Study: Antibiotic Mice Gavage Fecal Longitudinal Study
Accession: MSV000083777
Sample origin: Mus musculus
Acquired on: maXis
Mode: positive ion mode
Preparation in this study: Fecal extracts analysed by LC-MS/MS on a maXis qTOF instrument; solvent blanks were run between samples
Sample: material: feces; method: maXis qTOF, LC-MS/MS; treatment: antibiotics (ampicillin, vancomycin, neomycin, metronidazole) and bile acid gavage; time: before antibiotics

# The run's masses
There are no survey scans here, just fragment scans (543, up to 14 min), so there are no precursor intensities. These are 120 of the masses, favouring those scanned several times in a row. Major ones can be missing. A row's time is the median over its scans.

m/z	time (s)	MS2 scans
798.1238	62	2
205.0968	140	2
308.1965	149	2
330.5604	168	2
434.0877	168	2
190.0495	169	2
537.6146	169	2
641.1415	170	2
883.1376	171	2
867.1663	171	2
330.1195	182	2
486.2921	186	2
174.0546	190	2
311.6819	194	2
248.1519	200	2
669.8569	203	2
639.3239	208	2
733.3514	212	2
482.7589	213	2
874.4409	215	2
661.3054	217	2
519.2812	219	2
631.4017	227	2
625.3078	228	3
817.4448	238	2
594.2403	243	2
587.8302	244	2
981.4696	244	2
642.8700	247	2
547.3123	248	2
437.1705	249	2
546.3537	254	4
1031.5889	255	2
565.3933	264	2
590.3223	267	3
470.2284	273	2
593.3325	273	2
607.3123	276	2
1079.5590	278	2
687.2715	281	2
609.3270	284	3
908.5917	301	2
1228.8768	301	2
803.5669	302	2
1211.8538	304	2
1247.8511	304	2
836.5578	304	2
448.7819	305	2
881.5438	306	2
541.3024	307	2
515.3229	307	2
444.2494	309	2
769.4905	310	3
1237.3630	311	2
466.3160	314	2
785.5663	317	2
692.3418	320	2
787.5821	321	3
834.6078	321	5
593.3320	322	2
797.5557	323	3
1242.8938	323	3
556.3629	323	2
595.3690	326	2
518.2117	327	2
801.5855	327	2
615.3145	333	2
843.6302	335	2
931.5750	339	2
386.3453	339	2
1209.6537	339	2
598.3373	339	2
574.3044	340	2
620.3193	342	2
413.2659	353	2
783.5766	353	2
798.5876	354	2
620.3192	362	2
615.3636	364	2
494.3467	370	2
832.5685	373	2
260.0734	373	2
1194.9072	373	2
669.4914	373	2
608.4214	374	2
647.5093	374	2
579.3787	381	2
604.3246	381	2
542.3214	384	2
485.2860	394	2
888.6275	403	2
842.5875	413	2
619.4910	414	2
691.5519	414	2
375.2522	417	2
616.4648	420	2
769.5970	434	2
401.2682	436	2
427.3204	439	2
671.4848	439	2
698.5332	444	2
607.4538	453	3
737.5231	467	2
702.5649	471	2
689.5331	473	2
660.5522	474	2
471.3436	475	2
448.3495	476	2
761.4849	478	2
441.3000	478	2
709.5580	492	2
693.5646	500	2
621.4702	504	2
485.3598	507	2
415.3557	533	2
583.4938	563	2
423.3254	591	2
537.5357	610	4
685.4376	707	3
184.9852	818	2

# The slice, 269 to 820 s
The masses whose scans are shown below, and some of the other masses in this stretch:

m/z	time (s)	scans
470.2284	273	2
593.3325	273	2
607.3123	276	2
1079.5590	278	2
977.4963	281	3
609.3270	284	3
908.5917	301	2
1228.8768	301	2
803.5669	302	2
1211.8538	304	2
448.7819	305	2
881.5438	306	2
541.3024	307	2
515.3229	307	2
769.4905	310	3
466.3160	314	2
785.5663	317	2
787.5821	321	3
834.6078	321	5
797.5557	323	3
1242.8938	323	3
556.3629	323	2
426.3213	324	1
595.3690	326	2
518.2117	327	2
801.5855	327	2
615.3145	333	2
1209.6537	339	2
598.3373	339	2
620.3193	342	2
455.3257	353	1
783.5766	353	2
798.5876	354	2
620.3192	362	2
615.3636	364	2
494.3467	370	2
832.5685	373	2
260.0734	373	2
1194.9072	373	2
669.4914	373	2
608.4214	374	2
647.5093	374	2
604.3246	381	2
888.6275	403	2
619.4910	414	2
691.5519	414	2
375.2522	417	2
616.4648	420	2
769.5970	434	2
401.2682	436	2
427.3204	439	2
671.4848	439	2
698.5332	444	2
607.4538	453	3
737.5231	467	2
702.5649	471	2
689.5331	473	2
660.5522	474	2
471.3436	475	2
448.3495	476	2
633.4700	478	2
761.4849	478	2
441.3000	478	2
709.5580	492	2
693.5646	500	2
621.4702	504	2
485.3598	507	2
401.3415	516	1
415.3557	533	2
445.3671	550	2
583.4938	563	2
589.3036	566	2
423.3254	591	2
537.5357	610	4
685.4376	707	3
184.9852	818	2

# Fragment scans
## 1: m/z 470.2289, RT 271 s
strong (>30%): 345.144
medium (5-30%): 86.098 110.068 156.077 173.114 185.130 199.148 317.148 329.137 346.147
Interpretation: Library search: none. No formula scored well.

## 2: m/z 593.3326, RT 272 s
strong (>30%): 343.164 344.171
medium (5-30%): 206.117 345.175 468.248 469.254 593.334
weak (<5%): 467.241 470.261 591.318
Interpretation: Likely formula C33H44N4O6 ([M+H]+, ion C33H45N4O6+).
Candidates for C33H44N4O6 [M+H]+, with the chance of each: CCC1=C(C)C(=O)NC1CC1=NC(=Cc2[nH]c(CC3NC(=O)C(CC)C3C)c(C)c2CCC(=O)O)C(CCC(=O)O)=C1C (in silico), p=12% | CCC=C(C)C(Cc1[nH]c(C=C2N=C(CC3NC(=O)C(C)=C3CC)C(C)=C2CCC(=O)O)c(CCC(=O)O)c1C)NC=O, p=4% | none of these, p=84%

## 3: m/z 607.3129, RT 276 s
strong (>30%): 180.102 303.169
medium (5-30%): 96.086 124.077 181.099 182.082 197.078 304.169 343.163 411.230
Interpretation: Likely formula C33H42N4O7 ([M+H]+, ion C33H43N4O7+). Likely class: Tetrapyrroles and derivatives. This scan alone may not settle the call.

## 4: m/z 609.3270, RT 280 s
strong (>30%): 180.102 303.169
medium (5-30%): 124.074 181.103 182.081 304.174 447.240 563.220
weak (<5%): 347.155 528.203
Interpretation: Fragments: 303.169 C17H23N2O3+, 182.081 C9H12NO3+, 180.102 C10H14NO2+. Likely formula C33H44N4O7 ([M+H]+, ion C33H45N4O7+).

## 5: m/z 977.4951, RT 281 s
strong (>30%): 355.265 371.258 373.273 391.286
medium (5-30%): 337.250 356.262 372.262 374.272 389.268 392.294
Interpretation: Assigned ions: 391.286 C21H43O4S+, 389.268 C24H37O4+, 373.273 C24H37O3+, 371.258 C24H35O3+, 355.265 C21H39O2S+. The ion is C48H81O16S2+.

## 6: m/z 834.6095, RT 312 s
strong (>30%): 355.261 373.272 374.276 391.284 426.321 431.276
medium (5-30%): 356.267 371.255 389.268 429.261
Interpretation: The ion is C48H84NO10+.

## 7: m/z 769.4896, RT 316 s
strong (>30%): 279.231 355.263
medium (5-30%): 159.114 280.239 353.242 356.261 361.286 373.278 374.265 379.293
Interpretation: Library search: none. No formula scored well.

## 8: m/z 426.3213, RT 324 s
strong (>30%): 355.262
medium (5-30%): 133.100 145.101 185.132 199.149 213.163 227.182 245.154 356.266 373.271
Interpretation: Formula C24H40O5, ion [M+NH4]+. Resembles cholic acid (CC(CCC(=O)O)C1CCC2C3C(O)CC4CC(O)CCC4(C)C3CC(O)C12C) but not peak for peak; possibly an isomer.

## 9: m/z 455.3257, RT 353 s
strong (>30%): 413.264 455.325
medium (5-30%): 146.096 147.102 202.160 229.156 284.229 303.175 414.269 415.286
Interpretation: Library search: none. No formula scored well. Small ions: 147.102 C7H15O3+, 146.096 C10H12N+.

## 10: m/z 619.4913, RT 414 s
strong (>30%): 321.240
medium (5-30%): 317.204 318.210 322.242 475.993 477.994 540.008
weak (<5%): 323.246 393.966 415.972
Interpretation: Tentative composition C36H68NaO6+. This scan alone may not settle the call.

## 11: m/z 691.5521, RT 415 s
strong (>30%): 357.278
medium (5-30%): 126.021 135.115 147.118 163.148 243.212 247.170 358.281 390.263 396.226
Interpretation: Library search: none. No formula scored well. Small ions: 163.148 C12H19+, 147.118 C11H15+.

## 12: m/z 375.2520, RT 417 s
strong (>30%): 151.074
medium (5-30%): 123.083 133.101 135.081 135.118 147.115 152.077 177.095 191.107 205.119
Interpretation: The ion is C23H35O4+. This scan alone may not settle the call.

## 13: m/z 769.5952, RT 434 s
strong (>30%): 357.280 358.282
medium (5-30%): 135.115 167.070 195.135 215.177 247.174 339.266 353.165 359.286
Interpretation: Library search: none. No formula scored well.

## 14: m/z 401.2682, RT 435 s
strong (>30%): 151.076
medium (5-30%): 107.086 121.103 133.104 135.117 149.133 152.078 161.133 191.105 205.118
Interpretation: Assigned ions: 191.105 C12H15O2+, 151.076 C9H11O2+. Tentative composition C25H37O4+.
Candidates for C25H36O4 [M+H]+, with the chance of each: 11'-carboxy-gamma-tocotrienol, CC(=CCCC1(C)CCc2cc(O)c(C)c(C)c2O1)CCC=C(C)CCC(=O)O, p=54% | none of these, p=46%

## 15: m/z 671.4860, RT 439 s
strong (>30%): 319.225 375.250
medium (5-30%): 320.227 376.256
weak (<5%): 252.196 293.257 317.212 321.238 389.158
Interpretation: Tentative composition C39H68NaO7+.

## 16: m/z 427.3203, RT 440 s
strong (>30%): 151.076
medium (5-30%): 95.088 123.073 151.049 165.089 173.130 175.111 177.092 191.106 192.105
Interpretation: Tentative composition C28H43O3+.
Candidates for C28H42O3 [M+H]+, with the chance of each: 13'-Hydroxy-gamma-tocotrienol, CC(=CCCC(C)=CCCC(C)=CCCC1(C)CCc2cc(O)c(C)c(C)c2O1)CO, p=13% | none of these, p=87%

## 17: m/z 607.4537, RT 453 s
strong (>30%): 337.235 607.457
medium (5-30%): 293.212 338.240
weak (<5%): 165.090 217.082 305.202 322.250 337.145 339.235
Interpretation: Tentative composition C34H64NaO7+.

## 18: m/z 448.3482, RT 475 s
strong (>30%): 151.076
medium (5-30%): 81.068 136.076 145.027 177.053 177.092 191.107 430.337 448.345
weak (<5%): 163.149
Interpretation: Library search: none. No formula scored well. Mass differences fit H2O to 430.337. Small ions: 136.076 C8H10NO+.

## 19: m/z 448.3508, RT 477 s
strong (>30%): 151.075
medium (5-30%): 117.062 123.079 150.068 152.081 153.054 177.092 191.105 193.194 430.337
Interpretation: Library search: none. Ranked ion formulas (unconfirmed): C26H46N3O3+, score 0.26.

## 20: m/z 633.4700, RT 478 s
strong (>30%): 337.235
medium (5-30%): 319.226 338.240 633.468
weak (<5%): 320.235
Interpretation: Likely formula C36H66O7 ([M+Na]+, ion C36H66NaO7+).
Candidates for C36H66O7 [M+Na]+, with the chance of each: CCCCCC=CCC(O)C(O)CCCCCCCC(=O)OC(CCCCCCCC(=O)O)C(O)CC=CCCCCC (in silico), p=6% | CCCCCC=CCC(O)C(O)CCCCCCCC(=O)OC(CC=CCCCCC)C(O)CCCCCCCC(=O)O (in silico), p=3% | CCCCCCC(O)CC=CCCCCCCC(O)C(=O)OC(CCCCCCC=CCC(O)CCCCCC)C(=O)O (in silico), p=3% | none of these, p=88%

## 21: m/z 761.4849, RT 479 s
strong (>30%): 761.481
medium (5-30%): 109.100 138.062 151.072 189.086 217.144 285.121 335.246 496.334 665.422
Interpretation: Likely formula C42H66N4O7 ([M+Na]+, ion C42H66N4NaO7+). This ion alone may not settle the call.

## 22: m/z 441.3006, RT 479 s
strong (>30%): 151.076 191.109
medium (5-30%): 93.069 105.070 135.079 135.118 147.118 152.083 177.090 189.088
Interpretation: Tentative composition C28H41O4+.
Candidates for C28H40O4 [M+H]+, with the chance of each: 13'-carboxy-gamma-tocotrienol, CC(=CCCC(C)=CCCC1(C)CCc2cc(O)c(C)c(C)c2O1)CCC=C(C)C(=O)O, p=15% | CC(=CCCC(C)=CCCC1(C)CCc2c(C)c(O)cc(C)c2O1)CCC=C(C)C(=O)O, p=10% | none of these, p=75%

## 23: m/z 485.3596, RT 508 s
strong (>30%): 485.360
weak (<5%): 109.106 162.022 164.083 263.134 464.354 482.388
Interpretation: The ion is C29H50NaO4+. This ion alone may not settle the call.

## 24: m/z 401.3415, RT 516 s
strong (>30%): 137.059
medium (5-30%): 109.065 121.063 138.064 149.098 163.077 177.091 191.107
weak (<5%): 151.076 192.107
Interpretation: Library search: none. Ranked ion formulas (unconfirmed): C27H45O2+, score 0.78. If C27H45O2+: fragment formulas: 191.107 C12H15O2+, 177.091 C11H13O2+, 137.059 C8H9O2+.

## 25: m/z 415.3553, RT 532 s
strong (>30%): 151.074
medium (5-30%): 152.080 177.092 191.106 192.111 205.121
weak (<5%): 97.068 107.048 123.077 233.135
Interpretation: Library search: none. Ranked ion formulas (unconfirmed): C28H47O2+, score 0.31.

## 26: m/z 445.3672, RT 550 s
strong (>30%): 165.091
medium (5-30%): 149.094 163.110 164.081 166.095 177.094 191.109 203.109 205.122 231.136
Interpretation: Tentative composition C29H49O3+. Likely class: Prenol lipids.
Candidates for C29H48O3 [M+H]+, with the chance of each: Cc1c(C)c2c(c(C)c1O)CC(=O)C(C)(CCCC(C)CCCC(C)CCCC(C)C)O2, p=7% | Cc1c(C)c2c(c(C)c1O)CCC(C)(CCCC(C)CCCC(C)CCCC1(C)CO1)O2 (in silico), p=6% | Cc1c(C)c2c(c(C)c1O)CCC(C)(CCCC(C)CCCC(C)CCCC(C)C=O)O2 (in silico), p=5% | none of these, p=82%

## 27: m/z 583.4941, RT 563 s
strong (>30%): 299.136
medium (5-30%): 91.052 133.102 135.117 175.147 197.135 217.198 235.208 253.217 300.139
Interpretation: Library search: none. No formula scored well. Small ions: 135.117 C10H15+.

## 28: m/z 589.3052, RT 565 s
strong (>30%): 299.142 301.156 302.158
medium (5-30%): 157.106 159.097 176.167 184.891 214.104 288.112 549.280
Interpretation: Peaks explained: 301.156 C17H21N2O3+, 299.142 C22H19O+. Likely formula C33H40N4O6 ([M+H]+, ion C33H41N4O6+).
Candidates for C33H40N4O6 [M+H]+, with the chance of each: CCC1=C(C)C(=Cc2[nH]c(Cc3[nH]c(C=C4NC(=O)C(CC)=C4C)c(C)c3CCC(=O)O)c(CCC(=O)O)c2C)NC1=O, p=25% | CCC1=C(C)C(=Cc2[nH]c(Cc3[nH]c(C=C4NC(=O)C(C)=C4CC)c(C)c3CCC(=O)O)c(CCC(=O)O)c2C)NC1=O, p=20% | CCC1=C(C)C(=O)N=C1Cc1[nH]c(Cc2[nH]c(CC3=NC(=O)C(C)=C3CC)c(C)c2CCC(=O)O)c(CCC(=O)O)c1C, p=6% | CCC1=C(C)C(=O)NC1=Cc1[nH]c(Cc2[nH]c(CC3=NC(=O)C(C)=C3CC)c(CCC(=O)O)c2C)c(C)c1CCC(=O)O, p=4% | none of these, p=45%

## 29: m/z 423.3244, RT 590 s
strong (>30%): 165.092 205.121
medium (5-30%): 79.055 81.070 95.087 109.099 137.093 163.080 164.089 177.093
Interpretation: Peaks explained: 205.121 C13H17O2+, 81.070 C6H9+, 79.055 C6H7+. Likely formula C29H42O2 ([M+H]+, ion C29H43O2+).

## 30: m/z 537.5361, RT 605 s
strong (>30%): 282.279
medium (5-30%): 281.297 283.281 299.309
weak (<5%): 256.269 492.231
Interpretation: Tentatively N-[2-(hexadecanoylamino)ethyl]hexadecanamide, CCCCCCCCCCCCCCCC(=O)NCCNC(=O)CCCCCCCCCCCCCCC or a related isomer (C34H68N2O2, [M+H]+). This scan alone may not settle the call.

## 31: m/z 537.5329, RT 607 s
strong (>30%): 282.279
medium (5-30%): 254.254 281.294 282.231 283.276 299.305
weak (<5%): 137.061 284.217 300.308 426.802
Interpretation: Tentatively N-[2-(hexadecanoylamino)ethyl]hexadecanamide, CCCCCCCCCCCCCCCC(=O)NCCNC(=O)CCCCCCCCCCCCCCC or a related isomer (C34H68N2O2, [M+H]+).

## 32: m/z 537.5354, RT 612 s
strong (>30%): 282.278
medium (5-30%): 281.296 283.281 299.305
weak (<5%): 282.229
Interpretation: Tentatively N-[2-(hexadecanoylamino)ethyl]hexadecanamide, CCCCCCCCCCCCCCCC(=O)NCCNC(=O)CCCCCCCCCCCCCCC or a related isomer (C34H68N2O2, [M+H]+). Likely class: Fatty Acyls.

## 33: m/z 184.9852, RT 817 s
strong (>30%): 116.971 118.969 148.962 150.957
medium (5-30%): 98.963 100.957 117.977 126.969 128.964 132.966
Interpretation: Reads as inorganic or metal-containing ion.

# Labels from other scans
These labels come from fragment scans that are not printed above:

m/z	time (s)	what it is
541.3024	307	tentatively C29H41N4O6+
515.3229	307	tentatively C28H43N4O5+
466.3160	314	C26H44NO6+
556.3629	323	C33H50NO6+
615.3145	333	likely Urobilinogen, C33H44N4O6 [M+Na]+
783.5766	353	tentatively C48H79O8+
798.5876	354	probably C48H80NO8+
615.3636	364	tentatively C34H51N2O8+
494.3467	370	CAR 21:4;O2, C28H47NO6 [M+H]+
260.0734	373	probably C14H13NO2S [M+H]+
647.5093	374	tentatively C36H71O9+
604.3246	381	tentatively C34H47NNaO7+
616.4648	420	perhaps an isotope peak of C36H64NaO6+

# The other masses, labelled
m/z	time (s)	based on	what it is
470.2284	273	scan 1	no label
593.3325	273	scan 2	probably C33H44N4O6 [M+H]+
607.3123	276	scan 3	probably C33H42N4O7 [M+H]+
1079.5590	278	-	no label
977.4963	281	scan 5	C48H81O16S2+
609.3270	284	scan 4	probably C33H44N4O7 [M+H]+
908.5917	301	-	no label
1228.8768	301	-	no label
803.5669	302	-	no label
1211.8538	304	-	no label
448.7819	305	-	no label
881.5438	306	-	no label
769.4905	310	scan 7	no label
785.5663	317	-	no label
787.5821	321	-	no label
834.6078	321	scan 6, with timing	probably [2M+NH4]+ of the molecule that gives 426.3213 (tentatively cholic acid or an isomer)
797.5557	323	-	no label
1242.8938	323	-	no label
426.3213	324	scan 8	tentatively cholic acid or an isomer, C24H40O5 [M+NH4]+
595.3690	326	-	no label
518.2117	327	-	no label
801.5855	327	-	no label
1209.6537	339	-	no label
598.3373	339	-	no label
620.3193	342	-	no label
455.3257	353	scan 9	no label
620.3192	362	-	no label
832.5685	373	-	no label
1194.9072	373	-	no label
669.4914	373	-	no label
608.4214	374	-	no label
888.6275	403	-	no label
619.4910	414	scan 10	tentatively C36H68NaO6+
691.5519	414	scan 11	no label
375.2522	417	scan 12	probably C23H35O4+
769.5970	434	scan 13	no label
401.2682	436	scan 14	tentatively C25H37O4+
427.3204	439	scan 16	tentatively C28H43O3+
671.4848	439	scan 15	tentatively C39H68NaO7+
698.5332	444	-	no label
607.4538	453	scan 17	tentatively C34H64NaO7+
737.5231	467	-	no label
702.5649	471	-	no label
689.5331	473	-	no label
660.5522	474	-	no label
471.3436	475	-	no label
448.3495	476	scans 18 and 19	no label
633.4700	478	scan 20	probably C36H66O7 [M+Na]+
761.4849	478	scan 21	probably C42H66N4O7 [M+Na]+
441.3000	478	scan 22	tentatively C28H41O4+
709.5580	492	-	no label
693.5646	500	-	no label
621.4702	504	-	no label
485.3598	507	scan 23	probably C29H50NaO4+
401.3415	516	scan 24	no label
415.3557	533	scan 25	no label
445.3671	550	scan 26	tentatively C29H49O3+
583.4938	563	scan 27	no label
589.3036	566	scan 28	probably C33H40N4O6 [M+H]+
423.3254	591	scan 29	probably C29H42O2 [M+H]+
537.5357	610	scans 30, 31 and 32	tentatively N-[2-(hexadecanoylamino)ethyl]hexadecanamide or an isomer, C34H68N2O2 [M+H]+, usually a lab contaminant
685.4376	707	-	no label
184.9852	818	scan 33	probably an inorganic or metal-containing ion

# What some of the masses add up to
- At 324 s, 2 masses probably come from one molecule, tentatively cholic acid or an isomer (C24H40O5): 426.3213 [M+NH4]+ and 834.6078 [2M+NH4]+.